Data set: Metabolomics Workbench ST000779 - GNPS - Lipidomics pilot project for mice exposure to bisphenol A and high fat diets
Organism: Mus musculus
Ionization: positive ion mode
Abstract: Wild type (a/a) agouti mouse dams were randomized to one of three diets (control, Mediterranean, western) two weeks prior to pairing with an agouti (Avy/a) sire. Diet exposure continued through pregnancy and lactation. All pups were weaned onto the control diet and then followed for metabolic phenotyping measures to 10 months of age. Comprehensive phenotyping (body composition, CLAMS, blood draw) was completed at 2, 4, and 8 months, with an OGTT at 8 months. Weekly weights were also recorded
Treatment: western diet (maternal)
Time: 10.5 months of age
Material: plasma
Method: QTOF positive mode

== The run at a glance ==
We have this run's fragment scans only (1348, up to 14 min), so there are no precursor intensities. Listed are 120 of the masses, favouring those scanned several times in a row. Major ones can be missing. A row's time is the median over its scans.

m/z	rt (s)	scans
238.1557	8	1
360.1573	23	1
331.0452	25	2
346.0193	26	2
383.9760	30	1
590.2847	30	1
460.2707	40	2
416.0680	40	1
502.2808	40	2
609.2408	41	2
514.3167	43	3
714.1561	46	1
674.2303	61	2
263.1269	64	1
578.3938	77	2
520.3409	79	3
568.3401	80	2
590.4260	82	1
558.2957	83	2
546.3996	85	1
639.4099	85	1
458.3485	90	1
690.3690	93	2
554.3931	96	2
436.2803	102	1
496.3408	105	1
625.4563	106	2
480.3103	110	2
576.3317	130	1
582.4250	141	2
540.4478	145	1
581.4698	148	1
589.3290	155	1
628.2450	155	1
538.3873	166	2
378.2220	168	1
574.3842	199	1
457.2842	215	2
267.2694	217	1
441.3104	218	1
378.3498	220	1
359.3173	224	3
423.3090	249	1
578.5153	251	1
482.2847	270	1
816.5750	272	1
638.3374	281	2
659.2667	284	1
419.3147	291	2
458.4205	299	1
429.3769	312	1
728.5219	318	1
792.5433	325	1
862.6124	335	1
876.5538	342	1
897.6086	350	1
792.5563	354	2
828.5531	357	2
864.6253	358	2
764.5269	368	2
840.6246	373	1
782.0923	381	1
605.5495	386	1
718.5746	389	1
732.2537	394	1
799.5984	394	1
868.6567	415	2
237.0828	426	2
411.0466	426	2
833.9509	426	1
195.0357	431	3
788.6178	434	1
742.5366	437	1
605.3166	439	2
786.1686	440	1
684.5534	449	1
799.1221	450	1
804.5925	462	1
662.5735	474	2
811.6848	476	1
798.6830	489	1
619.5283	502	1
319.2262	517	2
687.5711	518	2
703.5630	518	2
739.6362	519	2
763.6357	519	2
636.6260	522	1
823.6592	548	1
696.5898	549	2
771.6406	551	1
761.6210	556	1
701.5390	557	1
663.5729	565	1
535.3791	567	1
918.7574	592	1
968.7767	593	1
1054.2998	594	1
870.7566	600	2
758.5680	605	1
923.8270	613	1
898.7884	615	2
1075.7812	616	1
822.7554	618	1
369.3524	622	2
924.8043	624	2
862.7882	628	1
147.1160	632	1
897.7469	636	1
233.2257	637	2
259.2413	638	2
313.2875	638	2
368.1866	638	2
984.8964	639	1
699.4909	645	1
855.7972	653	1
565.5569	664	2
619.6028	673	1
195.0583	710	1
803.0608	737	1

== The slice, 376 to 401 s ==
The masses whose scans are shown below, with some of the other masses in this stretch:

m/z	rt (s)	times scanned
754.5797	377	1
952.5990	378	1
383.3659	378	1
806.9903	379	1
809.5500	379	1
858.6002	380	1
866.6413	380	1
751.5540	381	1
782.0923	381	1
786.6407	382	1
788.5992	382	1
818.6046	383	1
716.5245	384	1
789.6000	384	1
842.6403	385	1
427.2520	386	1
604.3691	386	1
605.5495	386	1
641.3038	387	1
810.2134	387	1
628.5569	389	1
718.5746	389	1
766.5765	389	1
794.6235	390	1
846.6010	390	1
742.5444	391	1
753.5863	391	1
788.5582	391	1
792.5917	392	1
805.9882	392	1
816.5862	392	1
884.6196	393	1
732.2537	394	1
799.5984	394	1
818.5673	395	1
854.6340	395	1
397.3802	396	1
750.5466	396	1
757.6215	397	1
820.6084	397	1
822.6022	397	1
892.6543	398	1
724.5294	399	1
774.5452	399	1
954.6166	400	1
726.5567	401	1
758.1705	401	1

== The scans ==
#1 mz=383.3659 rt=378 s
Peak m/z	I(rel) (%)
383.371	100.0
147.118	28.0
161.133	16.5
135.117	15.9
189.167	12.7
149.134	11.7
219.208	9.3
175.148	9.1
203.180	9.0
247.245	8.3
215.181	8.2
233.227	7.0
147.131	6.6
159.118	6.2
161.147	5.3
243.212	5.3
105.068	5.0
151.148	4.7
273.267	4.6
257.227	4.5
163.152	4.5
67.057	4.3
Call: Best ion formula, uncertain: C28H47+. Class: Steroids and steroid derivatives.
Peaks:
383.371 = C28H47+ (precursor)
257.227 = C19H29+
243.212 = C18H27+
233.227 = C17H29+
215.181 = C16H23+
203.180 = C15H23+
175.148 = C13H19+
161.133 = C12H17+
159.118 = C12H15+
151.148 = C11H19+
149.134 = C11H17+
147.118 = C11H15+
135.117 = C10H15+
Chance of each structure:
Campesterol, CC(C)C(C)CCC(C)C1CCC2C3CC=C4CC(O)CCC4(C)C3CCC12C as [M+H-H2O]+, p=0.10
6alpha-hydroxycampestanol, CC(C)C(C)CCC(C)C1CCC2C3CC(O)C4CC(O)CCC4(C)C3CCC12C as [M+H-2H2O]+, p=0.10
C=C1CCC2(C)C(=CCC3C2CCC2(C)C(C(C)CCCC(C)C)CCC32)C1 as [M+H]+, p=0.05
CC(C)CCCCC(C)C1CCC2C3CC=C4CC(O)CCC4(C)C3CCC12C as [M+H-H2O]+ (in silico), p=0.04
CC(CCCC(C)(C)C)C1CCC2C3CC=C4CC(O)CCC4(C)C3CCC12C as [M+H-H2O]+, p=0.04
none of these, p=0.67

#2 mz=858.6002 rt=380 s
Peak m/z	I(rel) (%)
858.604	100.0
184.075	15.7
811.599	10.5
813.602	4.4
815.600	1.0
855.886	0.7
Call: phosphatidylcholine; PC 42:8; C50H84NO8P; [M+H]+.
Peaks:
858.604 = C50H85NO8P+ (precursor)
815.600 = C49H84O7P+ loss of HNCO
813.602 = C49H84NO6P+•
184.075 = C5H15NO4P+

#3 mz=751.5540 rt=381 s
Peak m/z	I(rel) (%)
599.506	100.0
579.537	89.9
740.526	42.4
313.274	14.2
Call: Ion C40H80O10P+, likely [M+H]+ of C40H79O10P; structure open. Class: Glycerophospholipids.
Peaks:
599.506 = C39H67O4+
579.537 = C37H71O4+
313.274 = C19H37O3+

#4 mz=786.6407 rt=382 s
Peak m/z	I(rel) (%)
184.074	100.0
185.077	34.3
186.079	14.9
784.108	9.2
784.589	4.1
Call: The ion is best explained as C45H89NO7P+.
Peaks:
184.074 = C5H15NO4P+

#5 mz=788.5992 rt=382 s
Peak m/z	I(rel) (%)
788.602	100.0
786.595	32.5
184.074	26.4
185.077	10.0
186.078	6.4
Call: Best ion formula, uncertain: C43H84N2O8P+. What was isolated is the M+1 isotope of that ion.

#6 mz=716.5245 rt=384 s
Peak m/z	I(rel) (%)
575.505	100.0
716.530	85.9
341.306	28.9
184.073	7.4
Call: The ion is C39H75NO8P+. Class: Glycerophospholipids.
Peaks:
716.530 = C39H75NO8P+ (precursor)
575.505 = C37H67O4+
341.306 = C21H41O3+
184.073 = C5H15NO4P+

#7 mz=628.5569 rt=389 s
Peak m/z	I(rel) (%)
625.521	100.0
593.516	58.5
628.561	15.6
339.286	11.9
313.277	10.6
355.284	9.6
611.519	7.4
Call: Best ion formula, uncertain: C37H74NO6+. This scan alone may not settle the call. Some main peaks are unassigned, so the spectrum may be mixed.

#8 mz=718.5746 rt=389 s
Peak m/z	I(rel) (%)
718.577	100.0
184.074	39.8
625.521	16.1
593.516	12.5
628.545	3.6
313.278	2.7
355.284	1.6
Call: Lipid: PC O-32:1 (C40H80NO7P, [M+H]+).
Peaks:
718.577 = C40H81NO7P+ (precursor)
628.545 = C37H75NO4P+ loss of C3H6O3
625.521 = C34H74O7P+ loss of C6H7N
355.284 = C21H39O4+
184.074 = C5H15NO4P+

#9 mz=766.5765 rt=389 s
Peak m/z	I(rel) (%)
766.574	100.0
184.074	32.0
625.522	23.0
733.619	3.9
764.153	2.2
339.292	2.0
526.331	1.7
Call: ether phosphatidylcholine; PC O-36:5; C44H80NO7P; [M+H]+. Only the total of carbons and double bonds is known.
Peaks:
766.574 = C44H81NO7P+ (precursor)
526.331 = C28H49NO6P+
339.292 = C21H39O3+
184.074 = C5H15NO4P+

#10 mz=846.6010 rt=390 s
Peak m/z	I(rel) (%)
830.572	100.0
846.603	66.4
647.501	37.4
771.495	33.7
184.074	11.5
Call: Best ion formula, uncertain: C49H85NO8P+.
Peaks:
846.603 = C49H85NO8P+ (precursor)
830.572 = C48H81NO8P+ loss of CH4
647.501 = C36H72O7P+
184.074 = C5H15NO4P+

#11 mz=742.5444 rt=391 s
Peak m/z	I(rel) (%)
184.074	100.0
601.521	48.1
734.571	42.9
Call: Best ion formula, uncertain: C41H77NO8P+. This scan alone may not settle the call.
Peaks:
601.521 = C39H69O4+
184.074 = C5H15NO4P+

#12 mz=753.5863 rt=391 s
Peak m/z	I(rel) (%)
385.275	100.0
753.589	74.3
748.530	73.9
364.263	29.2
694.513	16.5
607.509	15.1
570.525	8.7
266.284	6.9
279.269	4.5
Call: A weak lead: SM 36:1;O2, C41H83N2O6P, [M+Na]+.
Peaks:
753.589 = C41H83N2NaO6P+ (precursor)
279.269 = C19H35O+
266.284 = C18H36N+

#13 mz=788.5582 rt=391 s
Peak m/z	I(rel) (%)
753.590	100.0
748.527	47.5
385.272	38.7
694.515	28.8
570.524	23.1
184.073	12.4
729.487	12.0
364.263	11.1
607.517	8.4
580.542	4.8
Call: Elutes with scan 9, and together they fit one molecule, C44H80NO7P, as [M+H]+ there and [M+Na]+ here. So this ion is probably C44H80NNaO7P+.
Peaks:
729.487 = C41H71NaO7P+ loss of C3H9N
694.515 = C38H74NNaO6P+ loss of C6H6O
580.542 = C38H71NNaO+

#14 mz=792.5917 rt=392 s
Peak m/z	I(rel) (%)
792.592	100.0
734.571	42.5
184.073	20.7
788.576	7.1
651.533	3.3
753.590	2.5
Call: Best ion formula, uncertain: C46H83NO7P+. This scan alone may not settle the call.

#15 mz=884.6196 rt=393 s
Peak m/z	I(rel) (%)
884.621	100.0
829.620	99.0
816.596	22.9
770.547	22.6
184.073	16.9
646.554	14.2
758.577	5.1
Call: Best ion formula, uncertain: C52H87NO8P+.

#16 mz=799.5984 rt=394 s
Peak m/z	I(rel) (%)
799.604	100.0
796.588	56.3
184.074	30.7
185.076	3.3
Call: Best ion formula, uncertain: C44H84N2O8P+.

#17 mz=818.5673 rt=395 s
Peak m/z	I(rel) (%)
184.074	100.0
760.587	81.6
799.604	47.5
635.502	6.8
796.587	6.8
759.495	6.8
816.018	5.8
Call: Best ion formula, uncertain: C47H81NO8P+. This scan alone may not settle the call.

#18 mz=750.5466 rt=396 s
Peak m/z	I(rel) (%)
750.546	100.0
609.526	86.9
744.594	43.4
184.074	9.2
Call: Best ion formula, uncertain: C43H77NO7P+. Class: Glycerophospholipids.
Peaks:
750.546 = C43H77NO7P+ (precursor)
609.526 = C41H69O3+
184.074 = C5H15NO4P+

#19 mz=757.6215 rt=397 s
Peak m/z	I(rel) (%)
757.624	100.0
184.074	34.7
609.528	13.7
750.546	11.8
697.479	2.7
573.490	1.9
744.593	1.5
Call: Lipid: SM 38:2;O2 (C43H85N2O6P, [M+H]+).
Peaks:
757.624 = C43H86N2O6P+ (precursor)
184.074 = C5H15NO4P+

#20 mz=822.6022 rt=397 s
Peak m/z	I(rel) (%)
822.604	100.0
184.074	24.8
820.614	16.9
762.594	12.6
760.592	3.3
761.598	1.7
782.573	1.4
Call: The ion is C47H85NO8P+.

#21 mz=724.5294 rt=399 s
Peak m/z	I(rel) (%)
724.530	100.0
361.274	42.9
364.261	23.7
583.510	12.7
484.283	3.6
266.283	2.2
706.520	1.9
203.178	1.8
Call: The ion is C41H75NO7P+. Class: Glycerophospholipids.
Peaks:
724.530 = C41H75NO7P+ (precursor)
706.520 = C41H73NO6P+ loss of H2O
583.510 = C39H67O3+
484.283 = C25H43NO6P+
364.261 = C18H39NO4P+
361.274 = C23H37O3+

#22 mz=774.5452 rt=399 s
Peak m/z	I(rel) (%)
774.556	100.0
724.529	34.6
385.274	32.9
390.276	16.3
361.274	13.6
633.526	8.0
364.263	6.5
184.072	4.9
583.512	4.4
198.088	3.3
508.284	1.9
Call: The ion is C45H77NO7P+. Class: Glycerophospholipids.
Peaks:
724.529 = C41H75NO7P+ loss of C4H2
633.526 = C43H69O3+
583.512 = C39H67O3+
508.284 = C27H43NO6P+
390.276 = C20H41NO4P+
364.263 = C18H39NO4P+
361.274 = C23H37O3+

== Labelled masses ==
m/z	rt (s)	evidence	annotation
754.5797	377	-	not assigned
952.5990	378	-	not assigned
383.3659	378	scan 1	tentatively C28H47+
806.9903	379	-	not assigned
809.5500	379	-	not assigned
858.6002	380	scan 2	PC 42:8, C50H84NO8P [M+H]+
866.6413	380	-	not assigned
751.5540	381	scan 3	probably C40H79O10P [M+H]+
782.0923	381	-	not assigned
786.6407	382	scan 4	C45H89NO7P+
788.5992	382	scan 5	perhaps an isotope peak of C43H84N2O8P+
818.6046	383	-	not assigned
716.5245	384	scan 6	C39H75NO8P+
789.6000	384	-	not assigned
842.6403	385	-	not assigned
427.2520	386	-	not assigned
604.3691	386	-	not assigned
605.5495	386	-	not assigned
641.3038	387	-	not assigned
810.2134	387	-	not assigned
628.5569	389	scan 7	tentatively C37H74NO6+ (the spectrum may be mixed)
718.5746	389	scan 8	PC O-32:1, C40H80NO7P [M+H]+
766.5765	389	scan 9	PC O-36:5, C44H80NO7P [M+H]+
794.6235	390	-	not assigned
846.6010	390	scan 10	tentatively C49H85NO8P+
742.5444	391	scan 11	tentatively C41H77NO8P+
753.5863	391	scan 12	tentatively SM 36:1;O2, C41H83N2O6P [M+Na]+
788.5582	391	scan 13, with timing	probably [M+Na]+ of the molecule that gives 766.5765 (PC O-36:5)
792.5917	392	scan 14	tentatively C46H83NO7P+
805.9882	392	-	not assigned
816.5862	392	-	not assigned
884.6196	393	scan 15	tentatively C52H87NO8P+
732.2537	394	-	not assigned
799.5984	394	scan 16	tentatively C44H84N2O8P+
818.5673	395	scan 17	tentatively C47H81NO8P+
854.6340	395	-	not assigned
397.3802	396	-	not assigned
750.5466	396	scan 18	tentatively C43H77NO7P+
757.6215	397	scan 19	SM 38:2;O2, C43H85N2O6P [M+H]+
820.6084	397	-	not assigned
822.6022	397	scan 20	probably C47H85NO8P+
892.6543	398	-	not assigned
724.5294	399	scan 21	C41H75NO7P+
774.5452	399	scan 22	C45H77NO7P+
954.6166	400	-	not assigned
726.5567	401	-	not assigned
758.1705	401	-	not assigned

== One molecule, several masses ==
- At 389 s, 2 masses probably come from one molecule, PC O-36:5 (C44H80NO7P): 766.5765 [M+H]+ and 788.5582 [M+Na]+.